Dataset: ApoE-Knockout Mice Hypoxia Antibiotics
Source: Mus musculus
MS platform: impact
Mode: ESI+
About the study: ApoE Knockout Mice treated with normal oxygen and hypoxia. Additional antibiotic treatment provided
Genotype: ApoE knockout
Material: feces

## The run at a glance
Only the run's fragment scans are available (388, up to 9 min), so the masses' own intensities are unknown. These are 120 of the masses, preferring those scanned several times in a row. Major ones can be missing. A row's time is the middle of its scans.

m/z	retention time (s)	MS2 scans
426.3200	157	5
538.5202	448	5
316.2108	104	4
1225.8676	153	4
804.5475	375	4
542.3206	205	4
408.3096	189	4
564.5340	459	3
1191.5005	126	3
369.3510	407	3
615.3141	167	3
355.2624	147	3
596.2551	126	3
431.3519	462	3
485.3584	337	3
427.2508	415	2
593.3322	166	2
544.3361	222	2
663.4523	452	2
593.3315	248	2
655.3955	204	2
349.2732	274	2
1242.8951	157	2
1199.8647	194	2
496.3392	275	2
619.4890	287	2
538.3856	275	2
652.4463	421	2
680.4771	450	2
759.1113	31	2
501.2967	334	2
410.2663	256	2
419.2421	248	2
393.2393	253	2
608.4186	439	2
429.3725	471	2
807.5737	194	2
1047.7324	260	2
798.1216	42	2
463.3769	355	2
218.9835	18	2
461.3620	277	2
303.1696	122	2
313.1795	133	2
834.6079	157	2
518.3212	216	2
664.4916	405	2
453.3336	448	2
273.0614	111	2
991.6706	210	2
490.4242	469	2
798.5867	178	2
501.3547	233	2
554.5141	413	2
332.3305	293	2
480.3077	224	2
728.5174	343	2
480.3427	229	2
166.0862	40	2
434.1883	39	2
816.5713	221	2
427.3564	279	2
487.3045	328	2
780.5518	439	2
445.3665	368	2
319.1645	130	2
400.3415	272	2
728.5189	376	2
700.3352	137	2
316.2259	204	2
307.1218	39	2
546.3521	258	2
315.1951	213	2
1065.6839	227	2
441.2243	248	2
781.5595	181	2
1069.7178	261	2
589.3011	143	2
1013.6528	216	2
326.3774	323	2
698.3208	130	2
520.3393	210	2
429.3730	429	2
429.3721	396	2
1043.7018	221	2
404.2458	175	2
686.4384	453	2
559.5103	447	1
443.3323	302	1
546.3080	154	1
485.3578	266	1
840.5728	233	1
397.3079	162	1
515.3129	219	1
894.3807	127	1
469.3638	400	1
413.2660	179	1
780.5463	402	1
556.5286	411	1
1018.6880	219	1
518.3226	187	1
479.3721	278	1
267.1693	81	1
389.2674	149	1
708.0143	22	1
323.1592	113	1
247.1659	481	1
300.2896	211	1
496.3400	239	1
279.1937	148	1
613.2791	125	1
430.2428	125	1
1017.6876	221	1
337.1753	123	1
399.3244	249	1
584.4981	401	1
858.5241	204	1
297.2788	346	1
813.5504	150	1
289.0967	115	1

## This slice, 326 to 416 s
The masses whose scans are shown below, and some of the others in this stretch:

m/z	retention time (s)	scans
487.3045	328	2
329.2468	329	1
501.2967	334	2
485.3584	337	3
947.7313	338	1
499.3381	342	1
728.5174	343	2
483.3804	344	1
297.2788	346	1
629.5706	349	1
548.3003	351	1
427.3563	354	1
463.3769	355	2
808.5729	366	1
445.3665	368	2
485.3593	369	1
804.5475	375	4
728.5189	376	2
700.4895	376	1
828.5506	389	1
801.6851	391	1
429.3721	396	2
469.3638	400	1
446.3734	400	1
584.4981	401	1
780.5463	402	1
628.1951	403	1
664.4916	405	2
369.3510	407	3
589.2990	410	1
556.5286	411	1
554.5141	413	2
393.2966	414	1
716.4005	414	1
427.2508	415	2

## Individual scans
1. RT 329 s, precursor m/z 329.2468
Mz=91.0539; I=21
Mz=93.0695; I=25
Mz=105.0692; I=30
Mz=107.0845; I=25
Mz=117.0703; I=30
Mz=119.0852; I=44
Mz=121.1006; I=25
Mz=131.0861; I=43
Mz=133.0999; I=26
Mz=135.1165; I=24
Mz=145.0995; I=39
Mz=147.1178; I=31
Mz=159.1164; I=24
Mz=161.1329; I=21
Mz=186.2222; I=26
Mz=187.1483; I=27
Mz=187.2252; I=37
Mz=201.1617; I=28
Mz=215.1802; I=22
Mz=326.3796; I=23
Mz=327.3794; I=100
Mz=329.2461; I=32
Ion formula C22H33O2+; adduct and structure open. A better scan would help confirm this.

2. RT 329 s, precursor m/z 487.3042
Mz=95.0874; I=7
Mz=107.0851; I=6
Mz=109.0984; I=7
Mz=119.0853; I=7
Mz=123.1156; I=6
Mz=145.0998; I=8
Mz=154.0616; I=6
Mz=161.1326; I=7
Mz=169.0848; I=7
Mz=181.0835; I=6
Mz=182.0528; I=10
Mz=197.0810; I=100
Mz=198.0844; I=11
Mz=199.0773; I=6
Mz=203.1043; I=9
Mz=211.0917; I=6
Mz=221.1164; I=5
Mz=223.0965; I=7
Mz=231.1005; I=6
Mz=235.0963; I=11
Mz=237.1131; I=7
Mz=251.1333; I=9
Tentative composition C29H43O6+.
Peak formulas, by exact mass:
- 235.0963: C13H15O4+
- 231.1005: C14H15O3+
- 223.0965: C12H15O4+
- 221.1164: C13H17O3+
- 197.0810: C10H13O4+
- 169.0848: C9H13O3+
- 161.1326: C12H17+
- 123.1156: C9H15+
- 119.0853: C9H11+
- 107.0851: C8H11+

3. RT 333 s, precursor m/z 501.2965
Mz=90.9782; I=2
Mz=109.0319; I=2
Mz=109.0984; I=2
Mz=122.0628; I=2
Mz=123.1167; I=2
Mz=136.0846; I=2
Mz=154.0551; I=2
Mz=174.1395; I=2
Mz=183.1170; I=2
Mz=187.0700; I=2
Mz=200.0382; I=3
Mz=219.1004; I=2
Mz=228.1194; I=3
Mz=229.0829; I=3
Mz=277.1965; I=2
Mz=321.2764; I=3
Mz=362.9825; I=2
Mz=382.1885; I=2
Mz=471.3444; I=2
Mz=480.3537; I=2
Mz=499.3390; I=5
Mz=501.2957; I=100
Tentative composition C31H42NaO4+. Another ion of the same compound would help confirm this.

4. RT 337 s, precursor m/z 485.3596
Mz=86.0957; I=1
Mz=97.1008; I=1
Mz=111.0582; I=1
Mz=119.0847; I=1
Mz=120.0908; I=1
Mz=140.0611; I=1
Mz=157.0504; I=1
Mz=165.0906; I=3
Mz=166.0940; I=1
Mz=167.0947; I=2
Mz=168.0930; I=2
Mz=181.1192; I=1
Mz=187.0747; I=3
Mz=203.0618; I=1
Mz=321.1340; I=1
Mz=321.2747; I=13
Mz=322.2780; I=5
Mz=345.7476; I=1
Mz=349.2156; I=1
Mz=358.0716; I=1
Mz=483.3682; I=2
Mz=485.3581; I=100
Tentative composition C29H50NaO4+. Another ion of the same compound would help confirm this.
Peak formulas, by exact mass:
- 485.3581: C29H50NaO4+ precursor
- 321.2747: C19H38NaO2+
- 187.0747: C12H11O2+
- 181.1192: C9H18NaO2+
- 168.0930: C13H12+•
- 165.0906: C10H13O2+
- 119.0847: C9H11+
- 97.1008: C7H13+

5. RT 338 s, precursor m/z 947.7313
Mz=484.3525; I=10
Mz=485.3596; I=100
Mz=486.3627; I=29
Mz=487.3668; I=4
Tentative composition C58H100NaO8+. Another ion of the same compound would help confirm this.

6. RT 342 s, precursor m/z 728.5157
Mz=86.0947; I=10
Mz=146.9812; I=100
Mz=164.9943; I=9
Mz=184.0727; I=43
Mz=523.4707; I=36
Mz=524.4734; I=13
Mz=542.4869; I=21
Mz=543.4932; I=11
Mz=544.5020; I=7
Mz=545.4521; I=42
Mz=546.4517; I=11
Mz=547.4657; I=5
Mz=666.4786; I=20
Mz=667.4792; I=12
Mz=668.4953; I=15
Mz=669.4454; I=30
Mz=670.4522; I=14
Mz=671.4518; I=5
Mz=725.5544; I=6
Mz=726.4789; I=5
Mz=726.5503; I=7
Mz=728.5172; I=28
Likely formula C38H76NO8P ([M+Na]+, ion C38H76NNaO8P+). Likely class: Glycerophospholipids.
Peak formulas, by exact mass:
- 728.5172: C38H76NNaO8P+ precursor
- 669.4454: C35H67NaO8P+
- 668.4953: C36H72NNaO6P+
- 545.4521: C33H62NaO4+
- 146.9812: C2H5NaO4P+

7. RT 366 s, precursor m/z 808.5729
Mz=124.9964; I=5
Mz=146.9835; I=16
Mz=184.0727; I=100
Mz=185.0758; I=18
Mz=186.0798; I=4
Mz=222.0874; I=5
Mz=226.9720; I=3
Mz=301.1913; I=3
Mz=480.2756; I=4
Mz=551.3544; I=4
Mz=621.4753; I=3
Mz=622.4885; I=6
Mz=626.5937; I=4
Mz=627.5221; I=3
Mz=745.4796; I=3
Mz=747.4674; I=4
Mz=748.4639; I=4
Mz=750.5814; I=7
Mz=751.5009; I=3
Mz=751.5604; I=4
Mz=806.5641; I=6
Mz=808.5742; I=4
Tentative composition C42H83NO11P+. A better scan would help confirm this.
Ranked candidates:
- CCCCCCCCCCCCCCCC(=O)OCC(COP(=O)([O-])OCC[N+](C)(C)C)OC(=O)CCCCCCCC1OOC(CCCCCCCC)O1 as [M+H]+ (0.20)
- CCCCCCCCCCCCCCCC(=O)OCC(COP(=O)(O)OCC[N+](C)(C)C)OC(=O)CCCCCCCC1OOOC1CCCCCCCC as [M]+ (0.05)
- other (0.75)
Peak formulas, by exact mass:
- 808.5742: C42H83NO11P+ precursor
- 184.0727: C5H15NO4P+
- 146.9835: C4H4O4P+

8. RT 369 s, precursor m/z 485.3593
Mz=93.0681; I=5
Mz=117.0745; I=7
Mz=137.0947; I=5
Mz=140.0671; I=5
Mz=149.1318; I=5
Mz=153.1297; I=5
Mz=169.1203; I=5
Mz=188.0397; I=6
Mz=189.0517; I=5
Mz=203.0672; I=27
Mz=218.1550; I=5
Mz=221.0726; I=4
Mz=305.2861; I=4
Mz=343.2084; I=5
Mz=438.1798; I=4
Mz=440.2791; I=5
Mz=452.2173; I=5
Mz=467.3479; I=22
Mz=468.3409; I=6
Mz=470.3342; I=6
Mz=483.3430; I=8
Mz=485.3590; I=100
Tentative composition C29H50NaO4+.

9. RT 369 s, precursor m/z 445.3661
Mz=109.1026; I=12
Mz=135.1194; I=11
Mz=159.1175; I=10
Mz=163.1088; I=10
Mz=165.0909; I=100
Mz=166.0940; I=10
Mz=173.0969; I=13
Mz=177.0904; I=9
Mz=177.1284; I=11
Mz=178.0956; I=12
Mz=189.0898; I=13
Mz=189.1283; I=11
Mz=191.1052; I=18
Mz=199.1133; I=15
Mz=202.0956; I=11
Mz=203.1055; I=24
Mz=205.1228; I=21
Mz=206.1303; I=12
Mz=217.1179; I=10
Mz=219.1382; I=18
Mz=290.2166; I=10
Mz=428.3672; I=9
Tentative composition C29H49O3+. Likely class: Prenol lipids.
Peak formulas, by exact mass:
- 219.1382: C14H19O2+
- 206.1303: C13H18O2+•
- 205.1228: C13H17O2+
- 203.1055: C13H15O2+
- 189.0898: C12H13O2+
- 177.0904: C11H13O2+
- 165.0909: C10H13O2+

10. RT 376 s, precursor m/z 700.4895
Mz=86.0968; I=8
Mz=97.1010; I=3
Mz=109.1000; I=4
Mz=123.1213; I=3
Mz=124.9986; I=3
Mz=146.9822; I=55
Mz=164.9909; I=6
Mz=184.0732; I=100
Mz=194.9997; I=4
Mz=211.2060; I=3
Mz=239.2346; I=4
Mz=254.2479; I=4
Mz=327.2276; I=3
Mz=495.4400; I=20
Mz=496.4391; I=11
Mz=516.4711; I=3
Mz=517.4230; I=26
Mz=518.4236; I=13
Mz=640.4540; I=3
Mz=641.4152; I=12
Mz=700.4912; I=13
Tentative composition C36H72NNaO8P+. Likely class: Glycerophospholipids. A better scan would help confirm this.
Peak formulas, by exact mass:
- 700.4912: C36H72NNaO8P+ precursor
- 641.4152: C33H63NaO8P+
- 495.4400: C31H59O4+
- 146.9822: C2H5NaO4P+
- 86.0968: C5H12N+

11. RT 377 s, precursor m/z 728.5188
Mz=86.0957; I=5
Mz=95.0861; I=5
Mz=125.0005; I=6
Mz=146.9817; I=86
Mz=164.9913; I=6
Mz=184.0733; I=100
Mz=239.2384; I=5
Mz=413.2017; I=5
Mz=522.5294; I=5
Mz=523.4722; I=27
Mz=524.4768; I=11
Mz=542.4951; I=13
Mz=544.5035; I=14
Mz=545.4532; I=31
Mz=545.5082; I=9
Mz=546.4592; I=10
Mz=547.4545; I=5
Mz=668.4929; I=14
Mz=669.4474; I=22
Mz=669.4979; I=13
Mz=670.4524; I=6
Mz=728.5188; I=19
Tentative composition C38H76NNaO8P+. Likely class: Glycerophospholipids.
Peak formulas, by exact mass:
- 728.5188: C38H76NNaO8P+ precursor
- 669.4474: C35H67NaO8P+
- 544.5035: C34H67NNaO2+
- 523.4722: C33H63O4+
- 164.9913: C2H7NaO5P+
- 146.9817: C2H5NaO4P+
- 95.0861: C7H11+
- 86.0957: C5H12N+

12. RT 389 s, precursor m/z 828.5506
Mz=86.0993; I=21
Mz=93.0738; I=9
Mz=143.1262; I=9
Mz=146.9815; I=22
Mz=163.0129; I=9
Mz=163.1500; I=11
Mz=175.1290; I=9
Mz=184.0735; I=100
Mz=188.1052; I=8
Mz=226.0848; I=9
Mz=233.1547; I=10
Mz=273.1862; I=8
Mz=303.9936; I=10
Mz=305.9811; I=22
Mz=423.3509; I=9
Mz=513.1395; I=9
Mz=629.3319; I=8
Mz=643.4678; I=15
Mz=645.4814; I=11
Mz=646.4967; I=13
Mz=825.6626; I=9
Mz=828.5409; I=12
Tentative composition C48H79NO8P+. Likely class: Glycerophospholipids.
Peak formulas, by exact mass:
- 645.4814: C36H70O7P+
- 226.0848: C14H12NO2+
- 184.0735: C5H15NO4P+

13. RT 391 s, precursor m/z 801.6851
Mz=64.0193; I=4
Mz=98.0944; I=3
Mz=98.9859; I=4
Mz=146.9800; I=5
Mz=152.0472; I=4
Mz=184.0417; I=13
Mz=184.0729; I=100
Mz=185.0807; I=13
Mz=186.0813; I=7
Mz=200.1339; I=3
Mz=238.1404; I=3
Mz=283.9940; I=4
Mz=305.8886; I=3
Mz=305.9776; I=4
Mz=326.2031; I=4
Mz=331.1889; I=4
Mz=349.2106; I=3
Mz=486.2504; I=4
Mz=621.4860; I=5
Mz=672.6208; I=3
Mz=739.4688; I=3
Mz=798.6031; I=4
Likely the lipid SM 41:1;O2 (C46H93N2O6P, [M+H]+).
Peak formulas, by exact mass:
- 184.0729: C5H15NO4P+

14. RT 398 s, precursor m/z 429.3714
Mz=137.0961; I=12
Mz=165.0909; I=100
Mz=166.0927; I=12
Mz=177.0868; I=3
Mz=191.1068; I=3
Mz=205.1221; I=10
Likely formula C29H48O2 ([M+H]+, ion C29H49O2+). Likely class: Prenol lipids.
Ranked candidates for C29H48O2 [M+H]+:
- Cc1c(C)c2c(c(C)c1O)CCC(C)(C=CCC(C)CCCC(C)CCCC(C)C)O2 (0.19)
- Cc1c(C)c2c(c(C)c1O)CCC(C)(CCCC(C)CCCC(C)CCC1CC1C)O2 (0.05)
- C=C(C)C(CCC(C)CCCC(C)C)CCC1(C)CCc2c(C)c(O)c(C)c(C)c2O1 (0.04)
- CCCCCCCCCCCCCC=CCC1(C)CCc2c(C)c(O)c(C)c(C)c2O1 (0.03)
- other (0.69)
Peak formulas, by exact mass:
- 205.1221: C13H17O2+
- 165.0909: C10H13O2+
- 137.0961: C9H13O+

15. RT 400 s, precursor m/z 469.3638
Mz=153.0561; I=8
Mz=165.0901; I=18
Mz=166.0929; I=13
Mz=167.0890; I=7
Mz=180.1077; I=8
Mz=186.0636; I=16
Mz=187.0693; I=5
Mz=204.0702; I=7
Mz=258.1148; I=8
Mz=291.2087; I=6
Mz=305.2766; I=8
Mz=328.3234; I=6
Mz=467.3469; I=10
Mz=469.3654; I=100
Ion formula C29H50NaO3+; adduct and structure open. Another ion of the same compound would help confirm this.

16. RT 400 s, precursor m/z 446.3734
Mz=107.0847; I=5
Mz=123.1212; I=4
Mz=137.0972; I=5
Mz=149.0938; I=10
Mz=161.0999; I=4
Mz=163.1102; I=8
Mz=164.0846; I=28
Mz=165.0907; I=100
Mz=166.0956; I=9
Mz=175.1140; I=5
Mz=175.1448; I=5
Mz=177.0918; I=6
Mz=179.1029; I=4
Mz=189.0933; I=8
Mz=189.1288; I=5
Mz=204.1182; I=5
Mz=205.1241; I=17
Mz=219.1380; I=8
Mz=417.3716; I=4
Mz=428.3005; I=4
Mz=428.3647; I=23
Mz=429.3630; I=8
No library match. Tentative formulas, best first: C27H48N3O2+, score 0.52; C25H53NO3P+, score 0.14. If right, neutral C27H47N3O2, [M+H]+. Assuming C27H48N3O2+: peaks explained: 219.1380 C14H19O2+, 165.0907 C10H13O2+, 107.0847 C8H11+.

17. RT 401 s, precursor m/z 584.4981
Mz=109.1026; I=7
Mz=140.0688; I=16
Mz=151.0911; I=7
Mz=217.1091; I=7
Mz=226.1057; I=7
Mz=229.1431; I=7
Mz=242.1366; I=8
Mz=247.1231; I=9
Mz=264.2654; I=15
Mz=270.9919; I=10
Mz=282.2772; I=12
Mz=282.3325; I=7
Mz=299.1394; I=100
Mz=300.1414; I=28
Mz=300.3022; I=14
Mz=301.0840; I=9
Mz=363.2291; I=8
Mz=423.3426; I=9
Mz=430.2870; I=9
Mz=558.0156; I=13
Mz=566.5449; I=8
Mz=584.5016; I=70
Tentative composition C36H67NNaO3+. Another ion of the same compound would help confirm this.

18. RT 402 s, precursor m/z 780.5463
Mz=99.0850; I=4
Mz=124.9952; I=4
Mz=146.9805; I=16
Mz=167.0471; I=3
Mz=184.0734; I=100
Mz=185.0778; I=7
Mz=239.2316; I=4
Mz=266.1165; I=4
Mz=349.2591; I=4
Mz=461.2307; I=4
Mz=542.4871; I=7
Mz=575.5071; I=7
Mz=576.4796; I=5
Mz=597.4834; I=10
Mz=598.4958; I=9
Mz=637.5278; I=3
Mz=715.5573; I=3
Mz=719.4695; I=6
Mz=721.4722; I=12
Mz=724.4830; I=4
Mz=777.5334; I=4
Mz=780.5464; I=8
Tentative composition C42H80NNaO8P+. Likely class: Glycerophospholipids.
Peak formulas, by exact mass:
- 780.5464: C42H80NNaO8P+ precursor
- 542.4871: C34H65NNaO2+
- 146.9805: C2H5NaO4P+

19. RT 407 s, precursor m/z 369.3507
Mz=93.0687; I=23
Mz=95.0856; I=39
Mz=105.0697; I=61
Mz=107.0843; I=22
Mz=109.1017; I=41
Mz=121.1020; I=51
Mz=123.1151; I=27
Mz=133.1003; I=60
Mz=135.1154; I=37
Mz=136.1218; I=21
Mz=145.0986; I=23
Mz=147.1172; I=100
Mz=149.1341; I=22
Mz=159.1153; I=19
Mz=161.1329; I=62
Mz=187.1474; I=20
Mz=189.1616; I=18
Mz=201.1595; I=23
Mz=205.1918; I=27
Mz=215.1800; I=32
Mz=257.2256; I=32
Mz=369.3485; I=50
Ion formula C27H45+; adduct and structure open. A better scan would help confirm this.

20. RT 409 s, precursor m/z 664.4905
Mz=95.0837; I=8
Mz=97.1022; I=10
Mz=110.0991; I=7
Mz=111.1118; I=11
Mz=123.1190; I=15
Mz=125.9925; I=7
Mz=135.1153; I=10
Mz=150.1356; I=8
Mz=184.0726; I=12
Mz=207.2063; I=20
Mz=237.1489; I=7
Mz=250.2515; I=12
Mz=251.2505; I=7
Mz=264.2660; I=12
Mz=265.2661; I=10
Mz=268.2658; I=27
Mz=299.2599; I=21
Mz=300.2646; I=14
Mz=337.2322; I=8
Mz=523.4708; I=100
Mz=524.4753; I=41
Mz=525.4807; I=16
Ion formula C35H71NO8P+; adduct and structure open. Likely class: Glycerophospholipids.
Peak formulas, by exact mass:
- 523.4708: C33H63O4+
- 299.2599: C21H33N+•
- 250.2515: C17H32N+
- 237.1489: C14H21O3+
- 184.0726: C5H15NO4P+

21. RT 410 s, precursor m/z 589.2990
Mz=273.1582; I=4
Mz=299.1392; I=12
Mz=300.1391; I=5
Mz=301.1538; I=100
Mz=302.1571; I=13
Likely formula C33H40N4O6 ([M+H]+, ion C33H41N4O6+). Likely class: Tetrapyrroles and derivatives.
Ranked candidates for C33H40N4O6 [M+H]+:
- CCC1=C(C)C(=Cc2[nH]c(Cc3[nH]c(C=C4NC(=O)C(CC)=C4C)c(C)c3CCC(=O)O)c(CCC(=O)O)c2C)NC1=O (0.25)
- CCC1=C(C)C(=Cc2[nH]c(Cc3[nH]c(C=C4NC(=O)C(C)=C4CC)c(C)c3CCC(=O)O)c(CCC(=O)O)c2C)NC1=O (0.20)
- CCC1=C(C)C(=O)N=C1Cc1[nH]c(Cc2[nH]c(CC3=NC(=O)C(C)=C3CC)c(C)c2CCC(=O)O)c(CCC(=O)O)c1C (0.06)
- CCC1=C(C)C(=O)NC1=Cc1[nH]c(Cc2[nH]c(CC3=NC(=O)C(C)=C3CC)c(CCC(=O)O)c2C)c(C)c1CCC(=O)O (0.04)
- other (0.45)
Peak formulas, by exact mass:
- 301.1538: C17H21N2O3+
- 299.1392: C17H19N2O3+

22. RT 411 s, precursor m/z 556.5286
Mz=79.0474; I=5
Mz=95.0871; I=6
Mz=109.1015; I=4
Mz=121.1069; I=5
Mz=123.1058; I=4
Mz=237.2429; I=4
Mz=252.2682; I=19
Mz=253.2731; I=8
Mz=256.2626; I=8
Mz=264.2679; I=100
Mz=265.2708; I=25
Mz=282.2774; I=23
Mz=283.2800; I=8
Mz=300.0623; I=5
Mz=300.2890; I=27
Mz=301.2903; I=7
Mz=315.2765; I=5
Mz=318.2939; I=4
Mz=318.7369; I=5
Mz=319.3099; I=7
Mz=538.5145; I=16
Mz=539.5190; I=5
A weak lead: Cer 34:0;O3, C34H69NO4, [M+H]+. A better scan would help confirm this.
Peak formulas, by exact mass:
- 300.2890: C18H38NO2+
- 282.2774: C18H36NO+
- 264.2679: C18H34N+
- 256.2626: C16H34NO+
- 252.2682: C17H34N+
- 109.1015: C8H13+

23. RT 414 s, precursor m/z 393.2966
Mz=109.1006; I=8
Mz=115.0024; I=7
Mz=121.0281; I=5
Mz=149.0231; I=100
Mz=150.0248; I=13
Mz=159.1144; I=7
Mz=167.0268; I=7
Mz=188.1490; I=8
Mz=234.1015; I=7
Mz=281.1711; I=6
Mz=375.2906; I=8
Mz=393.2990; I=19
Tentative composition C22H42NaO4+. A better scan would help confirm this.

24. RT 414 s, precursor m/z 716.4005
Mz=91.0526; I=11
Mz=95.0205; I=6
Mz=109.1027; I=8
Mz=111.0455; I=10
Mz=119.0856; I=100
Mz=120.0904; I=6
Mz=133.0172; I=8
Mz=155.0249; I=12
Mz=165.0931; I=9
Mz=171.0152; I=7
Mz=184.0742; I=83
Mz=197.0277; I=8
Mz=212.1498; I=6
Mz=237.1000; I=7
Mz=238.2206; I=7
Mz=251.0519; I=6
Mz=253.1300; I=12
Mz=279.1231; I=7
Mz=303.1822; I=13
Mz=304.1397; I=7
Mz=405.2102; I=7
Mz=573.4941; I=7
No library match. No confident formula. Low-mass fragments fit 119.0856 C9H11+.

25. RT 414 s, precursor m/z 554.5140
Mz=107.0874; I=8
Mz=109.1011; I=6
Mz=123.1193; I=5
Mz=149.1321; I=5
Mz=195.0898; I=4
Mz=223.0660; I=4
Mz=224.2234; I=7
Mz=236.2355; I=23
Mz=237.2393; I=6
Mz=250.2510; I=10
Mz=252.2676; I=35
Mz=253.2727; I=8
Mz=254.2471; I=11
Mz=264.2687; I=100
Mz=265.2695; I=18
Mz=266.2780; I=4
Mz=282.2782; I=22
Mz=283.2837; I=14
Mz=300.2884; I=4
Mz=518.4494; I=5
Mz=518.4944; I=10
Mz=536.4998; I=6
Likely the lipid Cer 34:1;O3 (C34H67NO4, [M+H]+).
Peak formulas, by exact mass:
- 300.2884: C18H38NO2+
- 282.2782: C18H36NO+
- 264.2687: C18H34N+
- 254.2471: C16H32NO+
- 252.2676: C17H34N+
- 149.1321: C11H17+
- 109.1011: C8H13+

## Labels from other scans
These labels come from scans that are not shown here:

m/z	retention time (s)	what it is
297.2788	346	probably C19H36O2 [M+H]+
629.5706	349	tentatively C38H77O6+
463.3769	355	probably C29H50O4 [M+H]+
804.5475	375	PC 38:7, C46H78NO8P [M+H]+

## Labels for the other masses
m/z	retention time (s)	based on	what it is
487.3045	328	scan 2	tentatively C29H43O6+
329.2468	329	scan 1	probably C22H33O2+
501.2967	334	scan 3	tentatively C31H42NaO4+
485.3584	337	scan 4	tentatively C29H50NaO4+
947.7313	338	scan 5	tentatively C58H100NaO8+
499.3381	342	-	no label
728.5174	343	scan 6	probably C38H76NO8P [M+Na]+
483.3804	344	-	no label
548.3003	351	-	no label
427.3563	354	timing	probably [M+H-2H2O]+ of the molecule that gives 463.3769 (C29H50O4)
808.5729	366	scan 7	tentatively C42H83NO11P+
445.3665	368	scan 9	tentatively C29H49O3+
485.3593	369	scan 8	tentatively C29H50NaO4+
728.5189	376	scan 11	tentatively C38H76NNaO8P+
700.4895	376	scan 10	tentatively C36H72NNaO8P+
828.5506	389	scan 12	tentatively C48H79NO8P+
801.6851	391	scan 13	likely SM 41:1;O2, C46H93N2O6P [M+H]+
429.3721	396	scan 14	probably C29H48O2 [M+H]+
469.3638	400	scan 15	probably C29H50NaO3+
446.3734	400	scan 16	no label
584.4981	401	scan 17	tentatively C36H67NNaO3+
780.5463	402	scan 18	tentatively C42H80NNaO8P+
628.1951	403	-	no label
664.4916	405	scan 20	C35H71NO8P+
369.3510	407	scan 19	probably C27H45+
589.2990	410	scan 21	probably C33H40N4O6 [M+H]+
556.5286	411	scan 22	tentatively Cer 34:0;O3, C34H69NO4 [M+H]+
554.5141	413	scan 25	likely Cer 34:1;O3, C34H67NO4 [M+H]+
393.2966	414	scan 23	tentatively C22H42NaO4+
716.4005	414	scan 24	no label
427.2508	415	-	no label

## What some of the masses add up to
- At 355 s, 2 masses probably come from one molecule, C29H50O4: 463.3769 [M+H]+ and 427.3563 [M+H-2H2O]+.